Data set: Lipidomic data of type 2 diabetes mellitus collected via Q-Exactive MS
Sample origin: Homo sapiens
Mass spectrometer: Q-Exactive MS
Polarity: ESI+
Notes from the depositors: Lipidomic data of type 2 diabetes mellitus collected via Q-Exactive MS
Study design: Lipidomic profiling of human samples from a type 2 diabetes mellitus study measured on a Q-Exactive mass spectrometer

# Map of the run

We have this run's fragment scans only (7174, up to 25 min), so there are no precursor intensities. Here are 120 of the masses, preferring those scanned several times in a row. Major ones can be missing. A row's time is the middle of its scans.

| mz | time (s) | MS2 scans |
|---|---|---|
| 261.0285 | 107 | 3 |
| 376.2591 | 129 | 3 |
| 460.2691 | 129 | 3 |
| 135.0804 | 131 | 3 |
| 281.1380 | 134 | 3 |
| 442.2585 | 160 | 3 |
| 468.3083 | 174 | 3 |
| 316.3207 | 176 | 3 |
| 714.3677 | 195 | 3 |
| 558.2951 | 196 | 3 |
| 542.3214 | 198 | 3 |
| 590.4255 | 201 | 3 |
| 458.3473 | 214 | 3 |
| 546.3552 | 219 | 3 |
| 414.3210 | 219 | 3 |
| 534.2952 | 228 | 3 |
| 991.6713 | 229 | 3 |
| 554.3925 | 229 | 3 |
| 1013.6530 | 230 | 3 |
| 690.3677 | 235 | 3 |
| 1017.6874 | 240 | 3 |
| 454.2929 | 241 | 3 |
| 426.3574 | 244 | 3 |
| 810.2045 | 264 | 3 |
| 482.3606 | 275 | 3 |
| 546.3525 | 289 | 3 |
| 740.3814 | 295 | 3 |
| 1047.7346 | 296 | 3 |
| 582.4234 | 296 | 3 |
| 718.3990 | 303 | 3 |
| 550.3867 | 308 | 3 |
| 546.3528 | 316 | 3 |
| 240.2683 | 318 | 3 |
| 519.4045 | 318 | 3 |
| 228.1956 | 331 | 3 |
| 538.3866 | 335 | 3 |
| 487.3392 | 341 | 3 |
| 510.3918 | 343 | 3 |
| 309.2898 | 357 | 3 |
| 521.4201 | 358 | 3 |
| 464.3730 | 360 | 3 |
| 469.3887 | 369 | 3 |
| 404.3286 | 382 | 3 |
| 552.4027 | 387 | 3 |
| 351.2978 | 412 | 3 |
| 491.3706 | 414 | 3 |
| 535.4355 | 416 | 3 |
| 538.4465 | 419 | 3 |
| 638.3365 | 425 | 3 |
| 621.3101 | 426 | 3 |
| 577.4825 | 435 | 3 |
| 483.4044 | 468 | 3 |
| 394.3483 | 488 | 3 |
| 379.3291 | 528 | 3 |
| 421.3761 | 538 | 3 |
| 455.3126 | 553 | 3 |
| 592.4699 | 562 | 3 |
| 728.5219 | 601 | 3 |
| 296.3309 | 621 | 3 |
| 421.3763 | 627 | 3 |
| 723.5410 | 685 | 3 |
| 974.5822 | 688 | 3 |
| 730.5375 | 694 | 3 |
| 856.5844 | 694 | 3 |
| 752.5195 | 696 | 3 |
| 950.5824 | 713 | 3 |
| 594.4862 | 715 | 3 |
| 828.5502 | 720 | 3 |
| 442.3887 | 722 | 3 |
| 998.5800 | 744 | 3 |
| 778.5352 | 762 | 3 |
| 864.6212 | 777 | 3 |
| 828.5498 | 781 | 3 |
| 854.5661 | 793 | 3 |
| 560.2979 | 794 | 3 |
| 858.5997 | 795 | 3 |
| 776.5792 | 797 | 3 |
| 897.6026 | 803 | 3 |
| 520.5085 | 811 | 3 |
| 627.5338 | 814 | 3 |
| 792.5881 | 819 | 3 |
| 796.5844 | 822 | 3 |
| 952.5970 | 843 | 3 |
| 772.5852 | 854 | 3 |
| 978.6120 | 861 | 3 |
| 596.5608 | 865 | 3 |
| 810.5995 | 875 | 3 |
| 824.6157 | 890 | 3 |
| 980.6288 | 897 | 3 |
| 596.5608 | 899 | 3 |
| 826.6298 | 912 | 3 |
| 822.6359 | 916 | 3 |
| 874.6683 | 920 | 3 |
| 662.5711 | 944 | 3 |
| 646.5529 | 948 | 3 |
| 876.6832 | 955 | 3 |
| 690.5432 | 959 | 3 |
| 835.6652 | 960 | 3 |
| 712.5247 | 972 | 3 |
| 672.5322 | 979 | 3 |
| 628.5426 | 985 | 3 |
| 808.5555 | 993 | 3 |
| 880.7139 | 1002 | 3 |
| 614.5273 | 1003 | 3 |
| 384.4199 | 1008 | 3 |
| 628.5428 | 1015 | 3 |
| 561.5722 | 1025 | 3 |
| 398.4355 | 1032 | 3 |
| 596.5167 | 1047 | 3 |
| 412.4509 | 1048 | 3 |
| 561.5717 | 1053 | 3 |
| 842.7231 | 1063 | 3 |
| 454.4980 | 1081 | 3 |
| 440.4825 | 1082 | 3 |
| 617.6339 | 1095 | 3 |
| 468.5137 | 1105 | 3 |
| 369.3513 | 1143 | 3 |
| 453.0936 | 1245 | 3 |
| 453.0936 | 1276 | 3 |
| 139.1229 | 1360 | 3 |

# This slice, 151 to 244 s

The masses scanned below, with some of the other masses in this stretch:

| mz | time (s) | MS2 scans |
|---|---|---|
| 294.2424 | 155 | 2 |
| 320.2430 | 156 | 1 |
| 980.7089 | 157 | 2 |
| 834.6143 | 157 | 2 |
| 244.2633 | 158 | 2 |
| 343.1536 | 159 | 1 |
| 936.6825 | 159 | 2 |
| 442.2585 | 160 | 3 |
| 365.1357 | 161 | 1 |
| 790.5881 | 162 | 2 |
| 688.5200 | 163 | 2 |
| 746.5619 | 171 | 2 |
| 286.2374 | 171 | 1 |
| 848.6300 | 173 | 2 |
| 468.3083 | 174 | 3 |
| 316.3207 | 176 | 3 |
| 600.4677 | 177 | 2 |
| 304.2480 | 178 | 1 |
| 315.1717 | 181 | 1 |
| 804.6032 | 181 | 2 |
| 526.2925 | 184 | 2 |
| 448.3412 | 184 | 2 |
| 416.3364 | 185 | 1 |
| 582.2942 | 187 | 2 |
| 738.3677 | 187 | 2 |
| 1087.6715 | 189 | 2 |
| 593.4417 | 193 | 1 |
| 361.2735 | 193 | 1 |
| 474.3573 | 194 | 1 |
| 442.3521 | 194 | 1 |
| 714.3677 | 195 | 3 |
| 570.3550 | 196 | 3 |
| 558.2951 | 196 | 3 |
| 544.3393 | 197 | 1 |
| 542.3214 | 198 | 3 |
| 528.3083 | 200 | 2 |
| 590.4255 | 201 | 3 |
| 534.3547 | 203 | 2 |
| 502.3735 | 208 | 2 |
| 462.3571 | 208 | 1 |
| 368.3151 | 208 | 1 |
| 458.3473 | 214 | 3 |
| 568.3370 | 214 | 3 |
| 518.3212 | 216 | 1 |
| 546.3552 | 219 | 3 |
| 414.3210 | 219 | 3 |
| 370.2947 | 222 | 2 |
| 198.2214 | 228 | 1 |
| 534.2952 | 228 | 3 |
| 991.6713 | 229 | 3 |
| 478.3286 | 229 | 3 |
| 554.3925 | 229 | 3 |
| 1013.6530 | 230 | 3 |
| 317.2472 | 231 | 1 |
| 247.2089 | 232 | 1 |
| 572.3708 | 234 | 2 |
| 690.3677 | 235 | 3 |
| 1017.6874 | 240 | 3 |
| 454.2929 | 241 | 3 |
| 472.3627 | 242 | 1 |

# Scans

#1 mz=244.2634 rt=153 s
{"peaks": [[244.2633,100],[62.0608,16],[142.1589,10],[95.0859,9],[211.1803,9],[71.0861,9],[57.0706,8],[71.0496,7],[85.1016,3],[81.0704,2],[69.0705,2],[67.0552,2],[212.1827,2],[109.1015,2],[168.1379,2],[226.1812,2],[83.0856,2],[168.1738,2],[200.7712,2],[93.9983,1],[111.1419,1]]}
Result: The ion is C15H34NO+.
Peaks: 244.2633 = C15H34NO+ precursor | 142.1589 = C9H20N+ | 109.1015 = C8H13+ | 95.0859 = C7H11+ | 85.1016 = C6H13+ | 83.0856 = C6H11+ | 81.0704 = C6H9+ | 71.0861 = C5H11+ | 71.0496 = C4H7O+ | 69.0705 = C5H9+ | 67.0552 = C5H7+ | 62.0608 = C2H8NO+ | 57.0706 = C4H9+

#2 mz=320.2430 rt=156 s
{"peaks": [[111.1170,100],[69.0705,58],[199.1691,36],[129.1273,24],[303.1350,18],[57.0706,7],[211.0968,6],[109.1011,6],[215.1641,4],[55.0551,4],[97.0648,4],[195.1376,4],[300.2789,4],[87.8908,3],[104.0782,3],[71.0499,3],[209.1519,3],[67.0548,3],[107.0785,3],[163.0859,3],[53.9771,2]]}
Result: Ion C16H34NO5+, likely [M+NH4]+ of C16H30O5; structure open.
Peaks: 215.1641 = C12H23O3+ | 199.1691 = C12H23O2+ | 129.1273 = C8H17O+ | 111.1170 = C8H15+ | 109.1011 = C8H13+ | 69.0705 = C5H9+ | 57.0706 = C4H9+

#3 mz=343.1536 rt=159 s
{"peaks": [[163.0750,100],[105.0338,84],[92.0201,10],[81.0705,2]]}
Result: Tentatively Di(propylene glycol) dibenzoate, CC(COCC(C)OC(=O)c1ccccc1)OC(=O)c1ccccc1 (C20H22O5, [M+H]+). Class: Benzene and substituted derivatives.
Structure candidates for C20H22O5 [M+H]+, most likely first: Di(propylene glycol) dibenzoate, CC(COCC(C)OC(=O)c1ccccc1)OC(=O)c1ccccc1 (0.60) | 2-(2-benzoyloxypropoxy)propyl benzoate, CC(COC(=O)c1ccccc1)OCC(C)OC(=O)c1ccccc1 (0.11) | 3-(3-benzoyloxypropoxy)propyl benzoate, O=C(OCCCOCCCOC(=O)c1ccccc1)c1ccccc1 (0.10) | 2-(1-benzoyloxypropan-2-yloxy)propyl benzoate, CC(COC(=O)c1ccccc1)OC(C)COC(=O)c1ccccc1 (0.09) | none of these (0.10)
Peaks: 163.0750 = C10H11O2+ | 105.0338 = C7H5O+

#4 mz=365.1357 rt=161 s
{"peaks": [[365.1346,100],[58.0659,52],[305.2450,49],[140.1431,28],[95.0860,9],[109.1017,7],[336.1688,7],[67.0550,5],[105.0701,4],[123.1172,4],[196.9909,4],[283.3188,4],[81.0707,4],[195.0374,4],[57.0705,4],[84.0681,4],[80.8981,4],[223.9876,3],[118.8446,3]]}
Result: Elutes with scan 3, and the two masses fit one molecule, C20H22O5, as [M+H]+ there and [M+Na]+ here. Without that clue: Fragments with one fitting formula: 123.1172 C9H15+, 109.1017 C8H13+, 105.0701 C8H9+, 95.0860 C7H11+, 67.0550 C5H7+, 57.0705 C4H9+.

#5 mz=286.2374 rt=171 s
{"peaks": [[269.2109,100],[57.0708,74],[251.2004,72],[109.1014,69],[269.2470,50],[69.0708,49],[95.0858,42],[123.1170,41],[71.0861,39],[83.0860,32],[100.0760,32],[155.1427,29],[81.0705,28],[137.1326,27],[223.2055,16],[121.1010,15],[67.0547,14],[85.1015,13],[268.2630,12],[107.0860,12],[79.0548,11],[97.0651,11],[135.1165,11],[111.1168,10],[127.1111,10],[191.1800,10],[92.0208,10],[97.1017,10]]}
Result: The ion is C16H32NO3+.
Peaks: 269.2109 = C16H29O3+ | 251.2004 = C16H27O2+ | 223.2055 = C15H27O+ | 191.1800 = C14H23+ | 155.1427 = C10H19O+ | 137.1326 = C10H17+ | 135.1165 = C10H15+ | 123.1170 = C9H15+ | 121.1010 = C9H13+ | 111.1168 = C8H15+ | 109.1014 = C8H13+ | 107.0860 = C8H11+ | 97.1017 = C7H13+ | 97.0651 = C6H9O+ | 95.0858 = C7H11+ | 85.1015 = C6H13+ | 83.0860 = C6H11+ | 81.0705 = C6H9+ | 79.0548 = C6H7+ | 71.0861 = C5H11+ | 69.0708 = C5H9+ | 67.0547 = C5H7+ | 57.0708 = C4H9+

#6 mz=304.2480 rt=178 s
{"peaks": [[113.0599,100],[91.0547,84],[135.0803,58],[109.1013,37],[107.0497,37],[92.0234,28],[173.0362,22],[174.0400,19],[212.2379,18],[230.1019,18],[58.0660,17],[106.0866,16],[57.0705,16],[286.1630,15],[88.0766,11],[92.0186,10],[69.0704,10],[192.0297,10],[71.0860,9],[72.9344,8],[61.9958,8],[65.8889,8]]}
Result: Tentative composition C16H34NO4+.
Peaks: 212.2379 = C14H30N+ | 135.0803 = C9H11O+ | 113.0599 = C6H9O2+ | 109.1013 = C8H13+ | 107.0497 = C7H7O+ | 91.0547 = C7H7+ | 71.0860 = C5H11+ | 69.0704 = C5H9+ | 57.0705 = C4H9+

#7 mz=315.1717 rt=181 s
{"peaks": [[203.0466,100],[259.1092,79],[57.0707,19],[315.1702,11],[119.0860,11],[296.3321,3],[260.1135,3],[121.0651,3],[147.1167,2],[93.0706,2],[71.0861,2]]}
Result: Ion C16H28O4P+, likely [M+H]+ of C16H27O4P; structure open. Class: Organic phosphoric acids and derivatives.
Structure candidates for C16H27O4P [M+H]+, most likely first: COP(=O)(OC)Oc1ccc(C(C)(C)C)cc1C(C)(C)C (in silico) (0.19) | none of these (0.81)
Peaks: 315.1702 = C16H28O4P+ precursor | 259.1092 = C12H20O4P+ | 203.0466 = C8H12O4P+ | 119.0860 = C9H11+ | 57.0707 = C4H9+

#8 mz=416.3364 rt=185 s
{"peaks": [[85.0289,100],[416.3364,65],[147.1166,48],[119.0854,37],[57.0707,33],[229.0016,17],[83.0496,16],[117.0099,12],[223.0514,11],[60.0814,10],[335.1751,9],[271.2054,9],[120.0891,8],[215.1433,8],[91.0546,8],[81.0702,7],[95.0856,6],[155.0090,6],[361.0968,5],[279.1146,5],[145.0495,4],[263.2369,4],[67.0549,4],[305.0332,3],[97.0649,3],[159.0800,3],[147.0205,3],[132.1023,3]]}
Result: acylcarnitine; CAR 16:0;O; C23H45NO5; [M+H]+.
Peaks: 416.3364 = C23H46NO5+ precursor | 215.1433 = C15H19O+ | 147.1166 = C11H15+ | 145.0495 = C6H9O4+ | 119.0854 = C9H11+ | 95.0856 = C7H11+ | 91.0546 = C7H7+ | 85.0289 = C4H5O2+ | 83.0496 = C5H7O+ | 81.0702 = C6H9+ | 60.0814 = C3H10N+ | 57.0707 = C4H9+

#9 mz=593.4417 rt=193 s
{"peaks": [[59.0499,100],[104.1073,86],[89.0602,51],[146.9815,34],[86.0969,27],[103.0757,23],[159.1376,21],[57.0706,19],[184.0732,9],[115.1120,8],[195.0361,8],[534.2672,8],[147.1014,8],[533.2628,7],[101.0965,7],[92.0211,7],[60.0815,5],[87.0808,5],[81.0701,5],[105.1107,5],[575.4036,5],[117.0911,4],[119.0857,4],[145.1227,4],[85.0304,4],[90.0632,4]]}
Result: Fragments with one fitting formula: 115.1120 C7H15O+, 104.1073 C5H14NO+, 103.0757 C5H11O2+, 101.0965 C6H13O+, 89.0602 C4H9O2+, 87.0808 C5H11O+, 86.0969 C5H12N+, 60.0815 C3H10N+, 57.0706 C4H9+.

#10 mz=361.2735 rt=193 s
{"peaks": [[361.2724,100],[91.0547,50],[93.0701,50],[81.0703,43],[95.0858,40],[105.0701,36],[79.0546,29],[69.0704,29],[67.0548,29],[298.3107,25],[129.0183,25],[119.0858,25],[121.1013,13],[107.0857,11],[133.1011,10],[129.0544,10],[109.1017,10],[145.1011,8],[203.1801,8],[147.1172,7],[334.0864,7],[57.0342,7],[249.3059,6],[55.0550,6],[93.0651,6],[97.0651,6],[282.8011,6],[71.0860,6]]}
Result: Level 3: C23H36O3 | [M+H]+ | *OCC1CO1 with * = one 20:4 acyl chain or isomer.
Peaks: 361.2724 = C23H37O3+ precursor | 145.1011 = C11H13+ | 133.1011 = C10H13+ | 129.0544 = C6H9O3+ | 121.1013 = C9H13+ | 119.0858 = C9H11+ | 109.1017 = C8H13+ | 107.0857 = C8H11+ | 105.0701 = C8H9+ | 97.0651 = C6H9O+ | 95.0858 = C7H11+ | 93.0701 = C7H9+ | 91.0547 = C7H7+ | 81.0703 = C6H9+ | 79.0546 = C6H7+

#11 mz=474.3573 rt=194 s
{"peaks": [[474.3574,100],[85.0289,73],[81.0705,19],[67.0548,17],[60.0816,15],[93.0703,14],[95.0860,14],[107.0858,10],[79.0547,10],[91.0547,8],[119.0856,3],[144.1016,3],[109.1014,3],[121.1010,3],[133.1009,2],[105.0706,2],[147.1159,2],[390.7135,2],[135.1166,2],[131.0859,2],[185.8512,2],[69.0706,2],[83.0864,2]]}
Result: The ion is C29H48NO4+. Class: Fatty Acyls.
Peaks: 474.3574 = C29H48NO4+ precursor | 144.1016 = C7H14NO2+ | 119.0856 = C9H11+ | 107.0858 = C8H11+ | 95.0860 = C7H11+ | 93.0703 = C7H9+ | 91.0547 = C7H7+ | 85.0289 = C4H5O2+ | 81.0705 = C6H9+ | 79.0547 = C6H7+ | 67.0548 = C5H7+ | 60.0816 = C3H10N+

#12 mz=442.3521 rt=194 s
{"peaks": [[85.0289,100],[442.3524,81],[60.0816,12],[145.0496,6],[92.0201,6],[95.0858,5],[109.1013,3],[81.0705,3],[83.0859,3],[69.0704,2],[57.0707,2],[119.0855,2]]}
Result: Fragments are those of a acylcarnitine. Mass fits CAR 18:1;O, C25H47NO5, as [M+H]+. Only the carbons, unsaturation and extra oxygens of the chain are known.
Peaks: 442.3524 = C25H48NO5+ precursor | 145.0496 = C6H9O4+ | 95.0858 = C7H11+ | 85.0289 = C4H5O2+ | 60.0816 = C3H10N+

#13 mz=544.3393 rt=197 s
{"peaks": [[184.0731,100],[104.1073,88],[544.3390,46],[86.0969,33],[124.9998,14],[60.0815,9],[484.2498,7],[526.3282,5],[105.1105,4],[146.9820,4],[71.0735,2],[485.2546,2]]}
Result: The ion is C28H51NO7P+. Class: Glycerophospholipids.
Peaks: 544.3390 = C28H51NO7P+ precursor | 184.0731 = C5H15NO4P+ | 124.9998 = C2H6O4P+ | 104.1073 = C5H14NO+ | 86.0969 = C5H12N+ | 60.0815 = C3H10N+

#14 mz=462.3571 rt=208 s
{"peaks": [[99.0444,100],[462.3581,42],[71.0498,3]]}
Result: Tentative composition C28H48NO4+.
Peaks: 462.3581 = C28H48NO4+ precursor | 99.0444 = C5H7O2+

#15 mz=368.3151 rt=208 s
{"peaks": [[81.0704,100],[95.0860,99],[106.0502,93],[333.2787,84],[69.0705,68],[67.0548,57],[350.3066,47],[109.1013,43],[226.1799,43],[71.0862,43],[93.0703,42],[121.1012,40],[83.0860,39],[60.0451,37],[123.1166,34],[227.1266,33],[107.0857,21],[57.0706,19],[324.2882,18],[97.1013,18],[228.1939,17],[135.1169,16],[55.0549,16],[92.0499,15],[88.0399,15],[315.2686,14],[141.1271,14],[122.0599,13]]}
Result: The ion is C22H42NO3+. May be an in-source fragment.
Peaks: 350.3066 = C22H40NO2+ | 333.2787 = C22H37O2+ | 315.2686 = C22H35O+ | 226.1799 = C13H24NO2+ | 141.1271 = C9H17O+ | 135.1169 = C10H15+ | 123.1166 = C9H15+ | 122.0599 = C7H8NO+ | 121.1012 = C9H13+ | 109.1013 = C8H13+ | 107.0857 = C8H11+ | 106.0502 = C3H8NO3+ | 97.1013 = C7H13+ | 95.0860 = C7H11+ | 93.0703 = C7H9+ | 92.0499 = C6H6N+ | 88.0399 = C3H6NO2+ | 83.0860 = C6H11+ | 81.0704 = C6H9+ | 71.0862 = C5H11+ | 69.0705 = C5H9+ | 67.0548 = C5H7+ | 60.0451 = C2H6NO+ | 57.0706 = C4H9+ | 55.0549 = C4H7+

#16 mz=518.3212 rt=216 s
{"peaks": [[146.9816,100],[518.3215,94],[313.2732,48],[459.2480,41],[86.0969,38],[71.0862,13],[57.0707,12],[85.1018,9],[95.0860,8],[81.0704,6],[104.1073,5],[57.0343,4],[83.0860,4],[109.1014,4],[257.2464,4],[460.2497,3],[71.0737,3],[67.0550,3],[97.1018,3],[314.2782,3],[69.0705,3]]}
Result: The ion is C24H50NNaO7P+. Class: Glycerophospholipids.
Peaks: 518.3215 = C24H50NNaO7P+ precursor | 459.2480 = C21H41NaO7P+ | 146.9816 = C2H5NaO4P+ | 109.1014 = C8H13+ | 104.1073 = C5H14NO+ | 95.0860 = C7H11+ | 86.0969 = C5H12N+ | 85.1018 = C6H13+ | 83.0860 = C6H11+ | 81.0704 = C6H9+ | 71.0862 = C5H11+ | 57.0707 = C4H9+ | 57.0343 = C3H5O+

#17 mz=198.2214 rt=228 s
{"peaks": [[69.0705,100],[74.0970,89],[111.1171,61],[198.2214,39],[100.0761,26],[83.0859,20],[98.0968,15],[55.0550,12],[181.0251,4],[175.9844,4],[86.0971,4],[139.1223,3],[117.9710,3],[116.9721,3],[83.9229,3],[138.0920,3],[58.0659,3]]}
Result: The ion is C13H28N+. Class: Organonitrogen compounds.
Peaks: 198.2214 = C13H28N+ precursor | 111.1171 = C8H15+ | 98.0968 = C6H12N+ | 83.0859 = C6H11+ | 74.0970 = C4H12N+ | 69.0705 = C5H9+ | 55.0550 = C4H7+

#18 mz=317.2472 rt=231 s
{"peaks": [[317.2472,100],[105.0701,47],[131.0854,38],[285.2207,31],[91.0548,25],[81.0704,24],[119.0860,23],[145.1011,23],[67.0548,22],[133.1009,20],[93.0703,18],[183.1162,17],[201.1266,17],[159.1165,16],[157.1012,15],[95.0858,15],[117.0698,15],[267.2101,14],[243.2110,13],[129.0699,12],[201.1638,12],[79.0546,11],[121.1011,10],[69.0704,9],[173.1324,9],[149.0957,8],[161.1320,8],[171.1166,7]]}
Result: The ion is C21H33O2+.
Peaks: 317.2472 = C21H33O2+ precursor | 243.2110 = C18H27+ | 201.1638 = C15H21+ | 173.1324 = C13H17+ | 171.1166 = C13H15+ | 161.1320 = C12H17+ | 159.1165 = C12H15+ | 157.1012 = C12H13+ | 149.0957 = C10H13O+ | 145.1011 = C11H13+ | 133.1009 = C10H13+ | 131.0854 = C10H11+ | 129.0699 = C10H9+ | 121.1011 = C9H13+ | 119.0860 = C9H11+ | 117.0698 = C9H9+ | 105.0701 = C8H9+ | 95.0858 = C7H11+ | 93.0703 = C7H9+ | 91.0548 = C7H7+ | 81.0704 = C6H9+ | 79.0546 = C6H7+ | 69.0704 = C5H9+ | 67.0548 = C5H7+

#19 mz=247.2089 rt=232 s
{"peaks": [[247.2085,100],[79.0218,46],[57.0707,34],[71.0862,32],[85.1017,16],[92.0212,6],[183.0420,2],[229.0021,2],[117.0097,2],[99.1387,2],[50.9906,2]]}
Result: Ion C14H31OS+, likely [M+H]+ of C14H30OS; structure open.
Structure candidates for C14H30OS [M+H]+, most likely first: 1-ethylsulfinyldodecane, CCCCCCCCCCCCS(=O)CC (0.47) | none of these (0.53)
Peaks: 247.2085 = C14H31OS+ precursor | 85.1017 = C6H13+ | 79.0218 = C2H7OS+ | 71.0862 = C5H11+ | 57.0707 = C4H9+

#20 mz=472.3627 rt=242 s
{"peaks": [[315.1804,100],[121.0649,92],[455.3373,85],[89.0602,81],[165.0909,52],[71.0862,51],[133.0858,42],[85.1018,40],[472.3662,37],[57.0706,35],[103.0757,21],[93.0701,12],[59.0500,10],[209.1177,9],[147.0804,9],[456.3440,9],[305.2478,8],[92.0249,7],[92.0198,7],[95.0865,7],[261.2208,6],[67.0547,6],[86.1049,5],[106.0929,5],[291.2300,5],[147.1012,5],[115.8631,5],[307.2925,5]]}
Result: Ion C26H50NO6+, likely [M+NH4]+ of C26H46O6; structure open. Class: Benzene and substituted derivatives.
Structure candidates for C26H46O6 [M+NH4]+, most likely first: CCCCCCCC(C)(C)c1ccc(OCCOCCOCCOCCOCCO)cc1 (in silico) (0.07) | CCCCCCCCCCc1ccc(OCCOCCOCCOCCOCCO)cc1 (in silico) (0.06) | none of these (0.87)
Peaks: 472.3662 = C26H50NO6+ precursor | 455.3373 = C26H47O6+ | 315.1804 = C16H27O6+ | 209.1177 = C12H17O3+ | 165.0909 = C10H13O2+ | 147.1012 = C7H15O3+ | 147.0804 = C10H11O+ | 121.0649 = C8H9O+ | 103.0757 = C5H11O2+ | 95.0865 = C7H11+ | 93.0701 = C7H9+ | 85.1018 = C6H13+ | 71.0862 = C5H11+ | 67.0547 = C5H7+ | 59.0500 = C3H7O+ | 57.0706 = C4H9+

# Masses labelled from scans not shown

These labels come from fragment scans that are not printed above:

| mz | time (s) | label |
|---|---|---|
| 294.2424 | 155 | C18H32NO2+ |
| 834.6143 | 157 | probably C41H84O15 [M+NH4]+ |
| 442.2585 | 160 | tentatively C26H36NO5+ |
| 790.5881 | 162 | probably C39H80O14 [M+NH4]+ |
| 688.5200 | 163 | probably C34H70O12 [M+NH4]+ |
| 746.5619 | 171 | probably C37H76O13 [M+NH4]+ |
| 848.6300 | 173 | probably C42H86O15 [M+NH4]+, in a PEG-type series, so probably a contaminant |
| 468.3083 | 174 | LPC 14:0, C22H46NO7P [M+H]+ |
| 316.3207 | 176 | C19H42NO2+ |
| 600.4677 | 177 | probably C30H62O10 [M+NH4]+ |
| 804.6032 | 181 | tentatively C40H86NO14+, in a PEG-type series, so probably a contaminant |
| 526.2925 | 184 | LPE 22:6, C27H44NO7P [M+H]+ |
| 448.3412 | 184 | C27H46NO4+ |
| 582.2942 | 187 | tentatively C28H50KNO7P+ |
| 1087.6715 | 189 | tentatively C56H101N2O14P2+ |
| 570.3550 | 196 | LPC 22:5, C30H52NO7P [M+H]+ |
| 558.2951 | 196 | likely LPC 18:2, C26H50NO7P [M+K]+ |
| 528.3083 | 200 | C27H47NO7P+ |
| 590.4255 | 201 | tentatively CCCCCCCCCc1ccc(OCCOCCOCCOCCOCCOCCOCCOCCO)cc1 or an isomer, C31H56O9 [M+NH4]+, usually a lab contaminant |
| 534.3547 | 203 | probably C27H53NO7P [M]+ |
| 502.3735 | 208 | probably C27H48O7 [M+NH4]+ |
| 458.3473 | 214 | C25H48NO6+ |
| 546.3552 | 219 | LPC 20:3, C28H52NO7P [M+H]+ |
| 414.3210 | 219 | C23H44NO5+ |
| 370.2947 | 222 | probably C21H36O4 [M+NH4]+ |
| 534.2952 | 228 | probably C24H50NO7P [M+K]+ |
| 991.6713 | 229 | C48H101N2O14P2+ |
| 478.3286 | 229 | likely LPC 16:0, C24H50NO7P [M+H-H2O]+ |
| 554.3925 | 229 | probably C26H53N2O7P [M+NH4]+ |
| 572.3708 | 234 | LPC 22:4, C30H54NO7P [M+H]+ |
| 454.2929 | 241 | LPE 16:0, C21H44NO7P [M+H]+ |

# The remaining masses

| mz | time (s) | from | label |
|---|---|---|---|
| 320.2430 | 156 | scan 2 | probably C16H30O5 [M+NH4]+ |
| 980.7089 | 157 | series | likely an ethoxylated polymer, in a series with steps of C2H4O |
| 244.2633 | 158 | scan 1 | C15H34NO+ |
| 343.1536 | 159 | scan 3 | tentatively Di(propylene glycol) dibenzoate, C20H22O5 [M+H]+, usually a lab contaminant |
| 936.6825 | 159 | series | likely an ethoxylated polymer, in a series with steps of C2H4O |
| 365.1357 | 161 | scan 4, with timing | probably [M+Na]+ of the molecule that gives 343.1536 (tentatively Di(propylene glycol) dibenzoate), usually a lab contaminant |
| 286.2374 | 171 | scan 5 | C16H32NO3+ |
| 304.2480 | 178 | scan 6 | tentatively C16H34NO4+ |
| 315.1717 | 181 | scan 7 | probably C16H27O4P [M+H]+ |
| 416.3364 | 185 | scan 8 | CAR 16:0;O, C23H45NO5 [M+H]+ |
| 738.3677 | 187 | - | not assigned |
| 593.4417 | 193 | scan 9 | not assigned |
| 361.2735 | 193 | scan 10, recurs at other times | probably C23H36O3 [M+H]+, usually a lab contaminant (perhaps background, or a peak's tail) |
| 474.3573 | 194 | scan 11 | C29H48NO4+ |
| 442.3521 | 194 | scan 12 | CAR 18:1;O, C25H47NO5 [M+H]+ |
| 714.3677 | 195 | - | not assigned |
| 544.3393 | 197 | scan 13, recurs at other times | C28H51NO7P+ (perhaps background, or a peak's tail) |
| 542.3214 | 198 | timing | probably [M+Na]+ of the molecule that gives 558.2951 (likely LPC 18:2) |
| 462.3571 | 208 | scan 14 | tentatively C28H48NO4+ |
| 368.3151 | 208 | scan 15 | C22H42NO3+ |
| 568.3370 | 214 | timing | probably [M+Na]+ of the molecule that gives 546.3552 (LPC 20:3) |
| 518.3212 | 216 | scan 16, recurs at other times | C24H50NNaO7P+ (perhaps background, or a peak's tail) |
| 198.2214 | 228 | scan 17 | C13H28N+ |
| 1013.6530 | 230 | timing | probably [2M+Na]+ of the molecule that gives 478.3286 (likely LPC 16:0) |
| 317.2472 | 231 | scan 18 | C21H33O2+ |
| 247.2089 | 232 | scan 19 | probably C14H30OS [M+H]+ |
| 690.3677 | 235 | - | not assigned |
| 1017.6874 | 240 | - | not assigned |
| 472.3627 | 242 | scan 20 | probably C26H46O6 [M+NH4]+ |

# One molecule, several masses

- At 159 s, 2 masses probably come from one molecule, tentatively Di(propylene glycol) dibenzoate (C20H22O5), usually a lab contaminant: 343.1536 [M+H]+ and 365.1357 [M+Na]+.
- At 196 s, 2 masses probably come from one molecule, likely LPC 18:2 (C26H50NO7P): 558.2951 [M+K]+ and 542.3214 [M+Na]+.
- At 219 s, 2 masses probably come from one molecule, LPC 20:3 (C28H52NO7P): 546.3552 [M+H]+ and 568.3370 [M+Na]+.
- At 229 s, 2 masses probably come from one molecule, likely LPC 16:0 (C24H50NO7P): 478.3286 [M+H-H2O]+ and 1013.6530 [2M+Na]+.